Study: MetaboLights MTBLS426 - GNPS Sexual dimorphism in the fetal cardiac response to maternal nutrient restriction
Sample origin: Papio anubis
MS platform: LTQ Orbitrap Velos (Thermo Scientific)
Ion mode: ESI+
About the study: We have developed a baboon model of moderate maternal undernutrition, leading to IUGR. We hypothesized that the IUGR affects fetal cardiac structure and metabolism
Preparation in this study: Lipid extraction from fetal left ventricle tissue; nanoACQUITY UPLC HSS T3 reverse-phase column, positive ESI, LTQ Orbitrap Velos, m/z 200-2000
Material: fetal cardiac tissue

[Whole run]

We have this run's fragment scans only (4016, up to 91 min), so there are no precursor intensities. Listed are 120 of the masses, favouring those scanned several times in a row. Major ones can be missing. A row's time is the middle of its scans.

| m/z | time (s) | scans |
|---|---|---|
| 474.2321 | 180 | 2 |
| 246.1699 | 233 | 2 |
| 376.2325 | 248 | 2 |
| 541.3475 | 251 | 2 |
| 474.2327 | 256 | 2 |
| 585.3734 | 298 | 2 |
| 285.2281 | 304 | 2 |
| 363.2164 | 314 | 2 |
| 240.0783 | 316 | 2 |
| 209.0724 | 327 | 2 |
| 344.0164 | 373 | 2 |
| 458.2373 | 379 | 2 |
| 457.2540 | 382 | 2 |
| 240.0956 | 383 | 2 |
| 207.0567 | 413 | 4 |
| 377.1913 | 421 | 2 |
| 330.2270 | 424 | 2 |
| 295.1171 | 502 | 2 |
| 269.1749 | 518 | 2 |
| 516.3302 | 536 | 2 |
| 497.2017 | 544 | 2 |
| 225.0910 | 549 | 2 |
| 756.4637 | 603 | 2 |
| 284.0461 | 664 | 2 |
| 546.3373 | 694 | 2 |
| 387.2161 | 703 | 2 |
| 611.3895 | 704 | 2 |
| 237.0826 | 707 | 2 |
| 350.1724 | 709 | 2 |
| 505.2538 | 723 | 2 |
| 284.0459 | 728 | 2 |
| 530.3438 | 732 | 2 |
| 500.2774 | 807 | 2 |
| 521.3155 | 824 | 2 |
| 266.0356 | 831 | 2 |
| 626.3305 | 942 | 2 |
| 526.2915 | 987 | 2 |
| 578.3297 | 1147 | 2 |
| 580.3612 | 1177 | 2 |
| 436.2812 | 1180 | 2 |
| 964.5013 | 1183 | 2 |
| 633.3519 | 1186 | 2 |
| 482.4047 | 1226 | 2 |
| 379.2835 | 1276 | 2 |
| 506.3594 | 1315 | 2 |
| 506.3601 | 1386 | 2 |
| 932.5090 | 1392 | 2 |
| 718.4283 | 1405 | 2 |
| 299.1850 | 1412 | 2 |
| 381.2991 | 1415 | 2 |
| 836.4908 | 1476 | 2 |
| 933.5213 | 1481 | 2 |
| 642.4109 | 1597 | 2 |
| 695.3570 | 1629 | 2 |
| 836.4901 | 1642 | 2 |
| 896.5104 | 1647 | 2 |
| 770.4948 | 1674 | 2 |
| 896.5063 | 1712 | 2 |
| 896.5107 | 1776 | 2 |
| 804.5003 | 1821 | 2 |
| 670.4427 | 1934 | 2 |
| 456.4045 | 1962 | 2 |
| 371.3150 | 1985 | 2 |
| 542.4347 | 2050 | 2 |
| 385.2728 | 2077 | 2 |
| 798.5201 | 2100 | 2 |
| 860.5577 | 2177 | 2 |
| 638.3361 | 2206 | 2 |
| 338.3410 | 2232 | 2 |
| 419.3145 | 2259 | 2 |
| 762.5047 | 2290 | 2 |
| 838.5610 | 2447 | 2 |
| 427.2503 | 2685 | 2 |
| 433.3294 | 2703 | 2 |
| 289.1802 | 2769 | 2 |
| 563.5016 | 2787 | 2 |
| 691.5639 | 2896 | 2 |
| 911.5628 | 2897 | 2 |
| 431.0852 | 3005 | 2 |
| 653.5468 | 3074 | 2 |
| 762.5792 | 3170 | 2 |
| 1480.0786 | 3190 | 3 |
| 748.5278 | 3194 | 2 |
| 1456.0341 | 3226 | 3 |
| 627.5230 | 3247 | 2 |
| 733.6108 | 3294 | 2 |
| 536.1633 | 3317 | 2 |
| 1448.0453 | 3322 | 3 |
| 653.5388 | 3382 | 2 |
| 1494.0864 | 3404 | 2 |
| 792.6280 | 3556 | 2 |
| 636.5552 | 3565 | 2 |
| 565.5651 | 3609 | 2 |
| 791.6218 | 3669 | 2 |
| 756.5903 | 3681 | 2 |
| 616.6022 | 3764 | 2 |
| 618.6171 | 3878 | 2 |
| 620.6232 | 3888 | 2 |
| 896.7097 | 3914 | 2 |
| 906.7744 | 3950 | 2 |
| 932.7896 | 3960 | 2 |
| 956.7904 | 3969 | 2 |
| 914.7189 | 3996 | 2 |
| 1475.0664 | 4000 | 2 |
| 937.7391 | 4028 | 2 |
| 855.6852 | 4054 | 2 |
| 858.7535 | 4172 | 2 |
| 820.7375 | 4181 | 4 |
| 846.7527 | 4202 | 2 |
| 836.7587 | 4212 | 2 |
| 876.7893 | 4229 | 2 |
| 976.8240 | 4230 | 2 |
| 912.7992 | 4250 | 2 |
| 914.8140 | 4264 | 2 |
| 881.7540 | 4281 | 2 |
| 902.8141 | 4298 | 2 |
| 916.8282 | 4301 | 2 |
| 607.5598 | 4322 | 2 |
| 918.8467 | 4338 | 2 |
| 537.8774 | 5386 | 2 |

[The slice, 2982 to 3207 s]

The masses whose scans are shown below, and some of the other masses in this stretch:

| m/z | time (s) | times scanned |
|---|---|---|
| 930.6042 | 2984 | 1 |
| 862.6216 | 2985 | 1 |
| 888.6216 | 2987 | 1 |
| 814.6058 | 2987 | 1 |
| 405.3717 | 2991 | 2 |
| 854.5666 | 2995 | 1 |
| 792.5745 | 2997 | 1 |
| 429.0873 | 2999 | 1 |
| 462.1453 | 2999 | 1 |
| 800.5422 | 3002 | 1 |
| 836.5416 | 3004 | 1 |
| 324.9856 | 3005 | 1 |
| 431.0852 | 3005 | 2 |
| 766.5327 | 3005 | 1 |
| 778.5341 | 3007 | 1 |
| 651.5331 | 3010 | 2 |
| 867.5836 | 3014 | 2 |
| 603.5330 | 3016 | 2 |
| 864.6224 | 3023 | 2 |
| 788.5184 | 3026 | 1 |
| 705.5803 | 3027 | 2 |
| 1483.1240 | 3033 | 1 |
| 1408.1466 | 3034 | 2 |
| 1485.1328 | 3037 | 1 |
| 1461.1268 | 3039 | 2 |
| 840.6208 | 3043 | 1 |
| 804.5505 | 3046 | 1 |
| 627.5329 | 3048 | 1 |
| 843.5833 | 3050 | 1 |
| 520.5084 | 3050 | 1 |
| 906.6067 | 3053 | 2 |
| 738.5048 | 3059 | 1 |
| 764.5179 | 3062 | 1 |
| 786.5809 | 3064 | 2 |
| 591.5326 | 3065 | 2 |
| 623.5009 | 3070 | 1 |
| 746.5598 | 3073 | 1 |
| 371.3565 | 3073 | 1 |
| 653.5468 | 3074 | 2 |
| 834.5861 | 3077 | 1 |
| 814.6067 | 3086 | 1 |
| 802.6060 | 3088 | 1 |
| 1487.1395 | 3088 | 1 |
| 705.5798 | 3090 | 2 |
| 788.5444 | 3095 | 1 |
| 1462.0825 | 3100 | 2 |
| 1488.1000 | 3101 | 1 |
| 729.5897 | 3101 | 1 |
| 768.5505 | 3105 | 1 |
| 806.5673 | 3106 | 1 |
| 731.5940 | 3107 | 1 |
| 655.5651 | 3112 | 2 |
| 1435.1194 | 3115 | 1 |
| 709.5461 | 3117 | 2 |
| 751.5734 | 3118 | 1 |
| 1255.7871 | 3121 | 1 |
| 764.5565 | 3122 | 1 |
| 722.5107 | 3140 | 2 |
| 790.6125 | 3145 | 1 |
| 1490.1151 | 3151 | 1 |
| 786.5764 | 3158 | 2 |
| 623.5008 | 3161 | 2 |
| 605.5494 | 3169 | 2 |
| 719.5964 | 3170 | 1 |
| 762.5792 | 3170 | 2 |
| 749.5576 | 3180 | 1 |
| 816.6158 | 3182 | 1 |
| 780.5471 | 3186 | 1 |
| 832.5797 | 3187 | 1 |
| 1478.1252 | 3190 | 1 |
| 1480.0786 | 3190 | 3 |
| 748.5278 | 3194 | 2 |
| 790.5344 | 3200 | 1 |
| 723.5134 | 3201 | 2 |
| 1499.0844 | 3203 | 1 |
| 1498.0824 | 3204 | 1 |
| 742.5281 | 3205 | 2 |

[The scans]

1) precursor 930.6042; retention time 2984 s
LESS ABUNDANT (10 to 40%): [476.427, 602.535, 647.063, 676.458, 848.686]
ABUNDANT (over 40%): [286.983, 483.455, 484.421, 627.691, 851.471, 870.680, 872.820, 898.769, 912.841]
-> Ion formula probably C49H89NO13P+. Much of the strong signal is not assigned to this ion.

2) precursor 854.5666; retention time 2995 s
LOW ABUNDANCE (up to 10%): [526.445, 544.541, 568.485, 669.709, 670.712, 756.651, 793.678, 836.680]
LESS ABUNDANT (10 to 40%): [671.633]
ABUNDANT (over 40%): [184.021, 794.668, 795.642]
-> Ion formula probably C50H81NO8P+. Much of the strong signal is not assigned to this ion.

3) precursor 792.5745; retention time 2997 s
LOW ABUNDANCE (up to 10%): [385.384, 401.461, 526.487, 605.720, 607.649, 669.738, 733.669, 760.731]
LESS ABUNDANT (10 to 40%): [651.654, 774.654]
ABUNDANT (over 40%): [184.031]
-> Ion formula probably C42H83NO10P+. (p = 0.55).
Peak assignments: m/z 385.384 C28H49+

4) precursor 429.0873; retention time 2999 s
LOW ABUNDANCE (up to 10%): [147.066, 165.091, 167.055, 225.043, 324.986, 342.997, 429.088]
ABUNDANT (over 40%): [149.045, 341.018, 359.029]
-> Likely siloxane background ion. (p = 0.95)

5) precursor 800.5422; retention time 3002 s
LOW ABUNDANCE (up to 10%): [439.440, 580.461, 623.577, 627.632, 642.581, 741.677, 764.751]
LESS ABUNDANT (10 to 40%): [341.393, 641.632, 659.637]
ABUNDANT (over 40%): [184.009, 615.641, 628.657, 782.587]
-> Ion formula probably C43H79NO10P+. Much of the strong signal is not assigned to this ion.

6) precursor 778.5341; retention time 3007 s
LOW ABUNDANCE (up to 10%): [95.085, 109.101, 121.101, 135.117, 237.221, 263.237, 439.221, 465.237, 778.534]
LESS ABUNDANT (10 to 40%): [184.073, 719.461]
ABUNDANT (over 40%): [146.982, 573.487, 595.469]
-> Ion formula probably C42H78NNaO8P+. (p = 0.51). Likely class: Glycerophospholipids.
Peak assignments: m/z 146.982 C2H5NaO4P+; m/z 465.237 C23H39NaO6P+; m/z 719.461 C39H69NaO8P+ loss of C3H9N; m/z 778.534 C42H78NNaO8P+ (precursor)

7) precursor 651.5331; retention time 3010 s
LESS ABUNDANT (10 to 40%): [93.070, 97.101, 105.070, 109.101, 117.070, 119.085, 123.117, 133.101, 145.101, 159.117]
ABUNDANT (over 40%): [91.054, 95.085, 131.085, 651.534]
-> Likely formula C43H72O5 ([M+H-H2O]+, ion C43H71O4+). (p = 0.95). Likely class: Glycerolipids.
Peak assignments: m/z 91.054 C7H7+; m/z 93.070 C7H9+; m/z 95.085 C7H11+; m/z 97.101 C7H13+; m/z 105.070 C8H9+; m/z 109.101 C8H13+; m/z 117.070 C9H9+; m/z 119.085 C9H11+; m/z 123.117 C9H15+; m/z 131.085 C10H11+; m/z 133.101 C10H13+; m/z 145.101 C11H13+; m/z 159.117 C12H15+; m/z 651.534 C43H71O4+ (precursor)

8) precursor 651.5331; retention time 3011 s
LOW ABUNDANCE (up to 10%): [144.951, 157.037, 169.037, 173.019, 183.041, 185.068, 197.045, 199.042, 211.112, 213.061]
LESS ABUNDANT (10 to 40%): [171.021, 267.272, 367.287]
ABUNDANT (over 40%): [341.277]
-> Composition C43H71O4+; not identified further. This scan alone may not settle the call. Much of the strong signal is not assigned to this ion.

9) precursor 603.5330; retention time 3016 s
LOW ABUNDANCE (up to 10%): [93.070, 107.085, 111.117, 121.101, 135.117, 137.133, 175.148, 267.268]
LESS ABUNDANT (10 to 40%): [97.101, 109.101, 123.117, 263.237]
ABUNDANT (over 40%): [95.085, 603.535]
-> Likely formula C39H72O5 ([M+H-H2O]+, ion C39H71O4+). (p = 0.92). Likely class: Glycerolipids.
Peak assignments: m/z 93.070 C7H9+; m/z 95.085 C7H11+; m/z 97.101 C7H13+; m/z 107.085 C8H11+; m/z 109.101 C8H13+; m/z 111.117 C8H15+; m/z 121.101 C9H13+; m/z 123.117 C9H15+; m/z 135.117 C10H15+; m/z 137.133 C10H17+; m/z 175.148 C13H19+; m/z 263.237 C18H31O+; m/z 267.268 C18H35O+; m/z 603.535 C39H71O4+ (precursor)

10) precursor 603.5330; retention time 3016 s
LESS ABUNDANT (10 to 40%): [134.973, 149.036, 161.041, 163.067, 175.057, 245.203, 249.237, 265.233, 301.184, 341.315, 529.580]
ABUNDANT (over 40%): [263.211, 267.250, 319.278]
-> Composition C39H71O4+; not identified further. This scan alone may not settle the call. Much of the strong signal is not assigned to this ion.

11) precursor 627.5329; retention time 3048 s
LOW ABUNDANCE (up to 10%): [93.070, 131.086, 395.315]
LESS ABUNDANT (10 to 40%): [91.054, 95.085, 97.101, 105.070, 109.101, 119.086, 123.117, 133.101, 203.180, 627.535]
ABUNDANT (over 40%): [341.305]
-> Likely formula C41H72O5 ([M+H-H2O]+, ion C41H71O4+). (p = 0.95). Likely class: Glycerolipids.
Peak assignments: m/z 91.054 C7H7+; m/z 93.070 C7H9+; m/z 95.085 C7H11+; m/z 97.101 C7H13+; m/z 105.070 C8H9+; m/z 109.101 C8H13+; m/z 119.086 C9H11+; m/z 123.117 C9H15+; m/z 131.086 C10H11+; m/z 133.101 C10H13+; m/z 203.180 C15H23+; m/z 341.305 C21H41O3+; m/z 395.315 C24H43O4+; m/z 627.535 C41H71O4+ (precursor)

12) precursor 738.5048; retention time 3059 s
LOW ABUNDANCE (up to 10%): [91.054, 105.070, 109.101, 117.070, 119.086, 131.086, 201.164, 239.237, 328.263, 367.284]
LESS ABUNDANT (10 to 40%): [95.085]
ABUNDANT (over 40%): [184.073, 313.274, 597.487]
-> Composition C41H73NO8P+; not identified further. (p = 1.00). Likely class: Glycerophospholipids.
Peak assignments: m/z 91.054 C7H7+; m/z 95.085 C7H11+; m/z 105.070 C8H9+; m/z 109.101 C8H13+; m/z 117.070 C9H9+; m/z 119.086 C9H11+; m/z 131.086 C10H11+; m/z 184.073 C5H15NO4P+; m/z 201.164 C15H21+; m/z 239.237 C16H31O+; m/z 313.274 C19H37O3+; m/z 328.263 C22H34NO+; m/z 367.284 C22H39O4+; m/z 597.487 C39H65O4+

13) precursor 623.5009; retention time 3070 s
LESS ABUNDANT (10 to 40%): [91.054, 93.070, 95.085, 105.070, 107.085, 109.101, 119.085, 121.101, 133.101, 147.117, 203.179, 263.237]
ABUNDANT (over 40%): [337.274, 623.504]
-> Likely formula C41H68O5 ([M+H-H2O]+, ion C41H67O4+). (p = 0.93). Likely class: Glycerolipids.
Peak assignments: m/z 91.054 C7H7+; m/z 93.070 C7H9+; m/z 95.085 C7H11+; m/z 105.070 C8H9+; m/z 107.085 C8H11+; m/z 109.101 C8H13+; m/z 119.085 C9H11+; m/z 121.101 C9H13+; m/z 133.101 C10H13+; m/z 147.117 C11H15+; m/z 203.179 C15H23+; m/z 263.237 C18H31O+; m/z 337.274 C21H37O3+; m/z 623.504 C41H67O4+ (precursor)

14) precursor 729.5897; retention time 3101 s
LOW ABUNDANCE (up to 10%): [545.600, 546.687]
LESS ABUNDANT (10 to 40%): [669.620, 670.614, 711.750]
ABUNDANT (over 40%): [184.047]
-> Ion formula probably C41H82N2O6P+. This ion alone may not settle the call.

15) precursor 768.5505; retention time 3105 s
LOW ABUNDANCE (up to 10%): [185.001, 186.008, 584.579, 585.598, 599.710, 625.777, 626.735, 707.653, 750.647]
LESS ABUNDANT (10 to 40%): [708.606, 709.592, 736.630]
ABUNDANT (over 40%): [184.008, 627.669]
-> Ion formula probably C43H79NO8P+. This scan alone may not settle the call.

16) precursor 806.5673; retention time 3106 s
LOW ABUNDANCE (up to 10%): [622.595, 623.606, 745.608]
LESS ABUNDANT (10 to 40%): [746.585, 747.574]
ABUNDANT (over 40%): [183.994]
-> Likely formula C46H80NO8P ([M+H]+, ion C46H81NO8P+). (p = 0.80). Likely class: Glycerophospholipids.
Peak assignments: m/z 622.595 C43H76NO+

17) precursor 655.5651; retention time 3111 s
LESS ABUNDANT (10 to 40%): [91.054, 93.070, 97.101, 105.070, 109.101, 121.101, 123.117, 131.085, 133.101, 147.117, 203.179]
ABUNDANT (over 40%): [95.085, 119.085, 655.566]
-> Likely formula C43H76O5 ([M+H-H2O]+, ion C43H75O4+). (p = 0.97). Likely class: Glycerolipids.
Peak assignments: m/z 91.054 C7H7+; m/z 93.070 C7H9+; m/z 95.085 C7H11+; m/z 97.101 C7H13+; m/z 105.070 C8H9+; m/z 109.101 C8H13+; m/z 119.085 C9H11+; m/z 121.101 C9H13+; m/z 123.117 C9H15+; m/z 131.085 C10H11+; m/z 133.101 C10H13+; m/z 147.117 C11H15+; m/z 203.179 C15H23+; m/z 655.566 C43H75O4+ (precursor)

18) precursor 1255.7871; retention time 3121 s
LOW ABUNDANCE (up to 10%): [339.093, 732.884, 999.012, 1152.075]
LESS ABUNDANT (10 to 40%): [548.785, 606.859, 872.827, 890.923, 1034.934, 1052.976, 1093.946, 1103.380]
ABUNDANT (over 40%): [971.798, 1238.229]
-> Ion formula probably C62H115N2O23+. This ion alone may not settle the call. Much of the strong signal is not assigned to this ion.

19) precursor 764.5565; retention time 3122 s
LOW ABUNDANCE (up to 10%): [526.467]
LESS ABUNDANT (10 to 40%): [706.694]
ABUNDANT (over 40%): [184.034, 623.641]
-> Ion formula probably C44H79NO7P+. Much of the strong signal is not assigned to this ion.

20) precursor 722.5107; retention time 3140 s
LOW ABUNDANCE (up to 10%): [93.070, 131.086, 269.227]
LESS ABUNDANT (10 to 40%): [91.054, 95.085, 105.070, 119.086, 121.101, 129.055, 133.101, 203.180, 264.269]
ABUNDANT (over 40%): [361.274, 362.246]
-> Composition C41H73NO7P+; not identified further. (p = 1.00). Likely class: Glycerophospholipids.
Peak assignments: m/z 91.054 C7H7+; m/z 93.070 C7H9+; m/z 95.085 C7H11+; m/z 105.070 C8H9+; m/z 119.086 C9H11+; m/z 121.101 C9H13+; m/z 129.055 C6H9O3+; m/z 131.086 C10H11+; m/z 133.101 C10H13+; m/z 203.180 C15H23+; m/z 264.269 C18H34N+; m/z 269.227 C20H29+; m/z 361.274 C23H37O3+

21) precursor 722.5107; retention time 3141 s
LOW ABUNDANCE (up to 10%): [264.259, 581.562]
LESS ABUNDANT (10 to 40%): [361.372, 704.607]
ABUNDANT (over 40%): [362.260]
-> Composition C41H73NO7P+; not identified further. (p = 0.98) Likely class: Glycerophospholipids. This scan alone may not settle the call.

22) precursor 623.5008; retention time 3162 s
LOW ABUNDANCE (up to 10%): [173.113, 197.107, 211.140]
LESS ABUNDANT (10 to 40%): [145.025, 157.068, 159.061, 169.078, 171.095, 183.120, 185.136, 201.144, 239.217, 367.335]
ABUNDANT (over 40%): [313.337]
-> Composition C41H67O4+; not identified further. This scan alone may not settle the call. Much of the strong signal is not assigned to this ion.

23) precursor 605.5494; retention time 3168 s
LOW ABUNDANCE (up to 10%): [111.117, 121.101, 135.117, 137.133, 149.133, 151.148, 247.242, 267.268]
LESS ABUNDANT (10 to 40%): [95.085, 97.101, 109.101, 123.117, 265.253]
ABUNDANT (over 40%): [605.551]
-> Composition C39H73O4+; not identified further. (p = 1.00). Likely class: Glycerolipids.
Peak assignments: m/z 95.085 C7H11+; m/z 97.101 C7H13+; m/z 109.101 C8H13+; m/z 111.117 C8H15+; m/z 121.101 C9H13+; m/z 123.117 C9H15+; m/z 135.117 C10H15+; m/z 137.133 C10H17+; m/z 149.133 C11H17+; m/z 151.148 C11H19+; m/z 247.242 C18H31+; m/z 265.253 C18H33O+; m/z 267.268 C18H35O+; m/z 605.551 C39H73O4+ (precursor)

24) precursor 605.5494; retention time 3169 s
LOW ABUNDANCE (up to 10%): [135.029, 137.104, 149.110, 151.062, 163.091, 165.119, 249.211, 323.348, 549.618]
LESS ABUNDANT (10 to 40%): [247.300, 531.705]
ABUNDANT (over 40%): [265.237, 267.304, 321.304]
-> Ion formula probably C39H73O4+. Much of the strong signal is not assigned to this ion.

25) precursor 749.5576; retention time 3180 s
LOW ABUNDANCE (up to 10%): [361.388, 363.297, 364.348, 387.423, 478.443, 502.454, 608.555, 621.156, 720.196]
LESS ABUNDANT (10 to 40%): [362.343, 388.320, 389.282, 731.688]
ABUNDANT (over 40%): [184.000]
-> Ranked ion formulas (unconfirmed): C43H78N2O6P+, score 0.11.

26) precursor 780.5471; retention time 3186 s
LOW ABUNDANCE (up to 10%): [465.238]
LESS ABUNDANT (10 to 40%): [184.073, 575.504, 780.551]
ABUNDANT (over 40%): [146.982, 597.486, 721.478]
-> Likely formula C42H80NO8P ([M+Na]+, ion C42H80NNaO8P+). (p = 0.83). Likely class: Glycerophospholipids.
Peak assignments: m/z 146.982 C2H5NaO4P+; m/z 721.478 C39H71NaO8P+ loss of C3H9N; m/z 780.551 C42H80NNaO8P+ (precursor)

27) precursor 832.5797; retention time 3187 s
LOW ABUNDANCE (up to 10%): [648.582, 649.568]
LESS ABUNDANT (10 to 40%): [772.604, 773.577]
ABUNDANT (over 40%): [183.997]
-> Ion formula probably C48H83NO8P+. This scan alone may not settle the call. Much of the strong signal is not assigned to this ion.

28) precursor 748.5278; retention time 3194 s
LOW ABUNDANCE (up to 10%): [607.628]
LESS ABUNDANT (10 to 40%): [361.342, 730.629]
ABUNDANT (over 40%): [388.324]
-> Composition C43H75NO7P+; not identified further. (p = 0.98) Likely class: Glycerophospholipids. This scan alone may not settle the call.

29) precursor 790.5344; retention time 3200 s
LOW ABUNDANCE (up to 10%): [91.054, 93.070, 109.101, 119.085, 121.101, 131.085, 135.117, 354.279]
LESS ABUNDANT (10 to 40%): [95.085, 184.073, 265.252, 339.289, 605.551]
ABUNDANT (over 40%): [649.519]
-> Ion formula probably C45H77NO8P+. This scan alone may not settle the call. (p = 0.79).
Peak assignments: m/z 91.054 C7H7+; m/z 93.070 C7H9+; m/z 95.085 C7H11+; m/z 109.101 C8H13+; m/z 119.085 C9H11+; m/z 121.101 C9H13+; m/z 131.085 C10H11+; m/z 135.117 C10H15+; m/z 184.073 C5H15NO4P+; m/z 265.252 C18H33O+; m/z 339.289 C21H39O3+; m/z 605.551 C39H73O4+; m/z 649.519 C43H69O4+

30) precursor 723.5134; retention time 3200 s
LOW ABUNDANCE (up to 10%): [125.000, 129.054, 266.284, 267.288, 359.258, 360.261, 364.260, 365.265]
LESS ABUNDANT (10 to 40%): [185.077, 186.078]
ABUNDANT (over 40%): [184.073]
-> Composition C41H73NO7P+; not identified further. (p = 0.96) Likely class: Glycerophospholipids. What was isolated is the M+1 isotope of that ion.

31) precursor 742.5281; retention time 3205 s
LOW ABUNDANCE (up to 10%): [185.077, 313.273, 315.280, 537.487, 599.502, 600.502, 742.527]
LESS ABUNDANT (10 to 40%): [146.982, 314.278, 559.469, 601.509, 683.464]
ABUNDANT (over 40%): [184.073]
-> Ion formula probably C41H75NO8P+. What was isolated is the M+2 isotope of that ion. (p = 0.53)

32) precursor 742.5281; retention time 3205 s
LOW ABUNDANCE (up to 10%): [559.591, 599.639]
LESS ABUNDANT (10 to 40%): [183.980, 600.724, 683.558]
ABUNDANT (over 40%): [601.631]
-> Ion formula probably C41H75NO8P+. What was isolated is the M+2 isotope of that ion.

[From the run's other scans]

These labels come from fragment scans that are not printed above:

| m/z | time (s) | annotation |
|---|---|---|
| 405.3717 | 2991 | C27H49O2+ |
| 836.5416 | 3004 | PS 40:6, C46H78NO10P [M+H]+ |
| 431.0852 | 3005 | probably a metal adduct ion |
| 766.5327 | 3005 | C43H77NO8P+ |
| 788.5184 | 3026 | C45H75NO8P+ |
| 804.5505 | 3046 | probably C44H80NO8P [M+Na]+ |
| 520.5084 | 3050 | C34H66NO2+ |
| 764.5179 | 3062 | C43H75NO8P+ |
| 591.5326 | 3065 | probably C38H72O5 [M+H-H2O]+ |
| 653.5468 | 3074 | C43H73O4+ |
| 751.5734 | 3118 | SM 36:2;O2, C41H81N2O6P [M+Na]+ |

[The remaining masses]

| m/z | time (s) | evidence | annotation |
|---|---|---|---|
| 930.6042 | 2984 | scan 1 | tentatively C49H89NO13P+ (the spectrum may be mixed) |
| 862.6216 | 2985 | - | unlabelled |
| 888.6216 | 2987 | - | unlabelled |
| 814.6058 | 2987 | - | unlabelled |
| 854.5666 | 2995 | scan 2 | tentatively C50H81NO8P+ (the spectrum may be mixed) |
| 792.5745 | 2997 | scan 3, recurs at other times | tentatively C42H83NO10P+ (perhaps background, or a peak's tail) |
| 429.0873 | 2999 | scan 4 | probably a siloxane background ion |
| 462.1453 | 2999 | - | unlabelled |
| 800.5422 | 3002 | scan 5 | tentatively C43H79NO10P+ (the spectrum may be mixed) |
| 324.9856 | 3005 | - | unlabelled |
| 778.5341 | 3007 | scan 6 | tentatively C42H78NNaO8P+ |
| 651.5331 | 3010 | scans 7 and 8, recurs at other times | probably C43H72O5 [M+H-H2O]+ (perhaps background, or a peak's tail) |
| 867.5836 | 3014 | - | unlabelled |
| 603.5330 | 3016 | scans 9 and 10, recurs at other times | probably C39H72O5 [M+H-H2O]+ (perhaps background, or a peak's tail) |
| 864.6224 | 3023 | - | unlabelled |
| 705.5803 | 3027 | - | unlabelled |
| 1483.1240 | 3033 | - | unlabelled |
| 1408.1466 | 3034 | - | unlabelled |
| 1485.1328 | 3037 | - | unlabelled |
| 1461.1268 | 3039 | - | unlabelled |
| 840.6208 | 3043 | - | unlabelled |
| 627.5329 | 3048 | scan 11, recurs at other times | probably C41H72O5 [M+H-H2O]+ (perhaps background, or a peak's tail) |
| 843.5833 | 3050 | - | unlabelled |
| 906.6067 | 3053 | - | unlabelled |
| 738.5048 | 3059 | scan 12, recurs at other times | C41H73NO8P+ (perhaps background, or a peak's tail) |
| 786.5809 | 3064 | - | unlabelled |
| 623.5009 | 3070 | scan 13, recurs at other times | probably C41H68O5 [M+H-H2O]+ (perhaps background, or a peak's tail) |
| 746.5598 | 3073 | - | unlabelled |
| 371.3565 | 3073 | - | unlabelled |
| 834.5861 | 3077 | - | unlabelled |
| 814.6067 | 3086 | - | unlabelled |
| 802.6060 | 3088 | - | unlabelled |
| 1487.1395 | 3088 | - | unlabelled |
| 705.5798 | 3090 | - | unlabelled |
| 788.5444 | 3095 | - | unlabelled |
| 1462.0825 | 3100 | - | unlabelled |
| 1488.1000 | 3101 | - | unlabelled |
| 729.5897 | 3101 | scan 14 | tentatively C41H82N2O6P+ |
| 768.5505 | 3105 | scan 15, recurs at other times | tentatively C43H79NO8P+ (perhaps background, or a peak's tail) |
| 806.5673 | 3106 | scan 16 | probably C46H80NO8P [M+H]+ |
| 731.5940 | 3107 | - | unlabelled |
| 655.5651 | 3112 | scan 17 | probably C43H76O5 [M+H-H2O]+ |
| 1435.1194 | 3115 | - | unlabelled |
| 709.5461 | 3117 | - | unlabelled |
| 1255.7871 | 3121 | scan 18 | tentatively C62H115N2O23+ (the spectrum may be mixed) |
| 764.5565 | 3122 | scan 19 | tentatively C44H79NO7P+ (the spectrum may be mixed) |
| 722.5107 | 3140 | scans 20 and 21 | C41H73NO7P+ |
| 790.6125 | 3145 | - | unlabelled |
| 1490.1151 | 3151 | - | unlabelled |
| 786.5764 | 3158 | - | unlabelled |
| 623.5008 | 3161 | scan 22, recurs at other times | probably C41H67O4+ (the spectrum may be mixed) (perhaps background, or a peak's tail) |
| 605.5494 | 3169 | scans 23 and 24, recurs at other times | C39H73O4+ (perhaps background, or a peak's tail) |
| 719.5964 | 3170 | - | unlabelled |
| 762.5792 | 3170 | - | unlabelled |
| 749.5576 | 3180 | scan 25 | unlabelled |
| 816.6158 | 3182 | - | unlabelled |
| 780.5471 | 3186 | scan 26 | probably C42H80NO8P [M+Na]+ |
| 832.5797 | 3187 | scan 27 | tentatively C48H83NO8P+ (the spectrum may be mixed) |
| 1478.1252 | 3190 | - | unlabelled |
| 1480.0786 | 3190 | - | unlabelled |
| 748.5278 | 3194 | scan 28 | probably C43H75NO7P+ |
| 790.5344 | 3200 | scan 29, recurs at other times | tentatively C45H77NO8P+ (perhaps background, or a peak's tail) |
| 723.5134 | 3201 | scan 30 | perhaps an isotope peak of C41H73NO7P+ |
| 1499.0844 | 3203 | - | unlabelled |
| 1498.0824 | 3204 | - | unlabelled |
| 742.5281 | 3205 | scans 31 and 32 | perhaps an isotope peak of C41H75NO8P+ |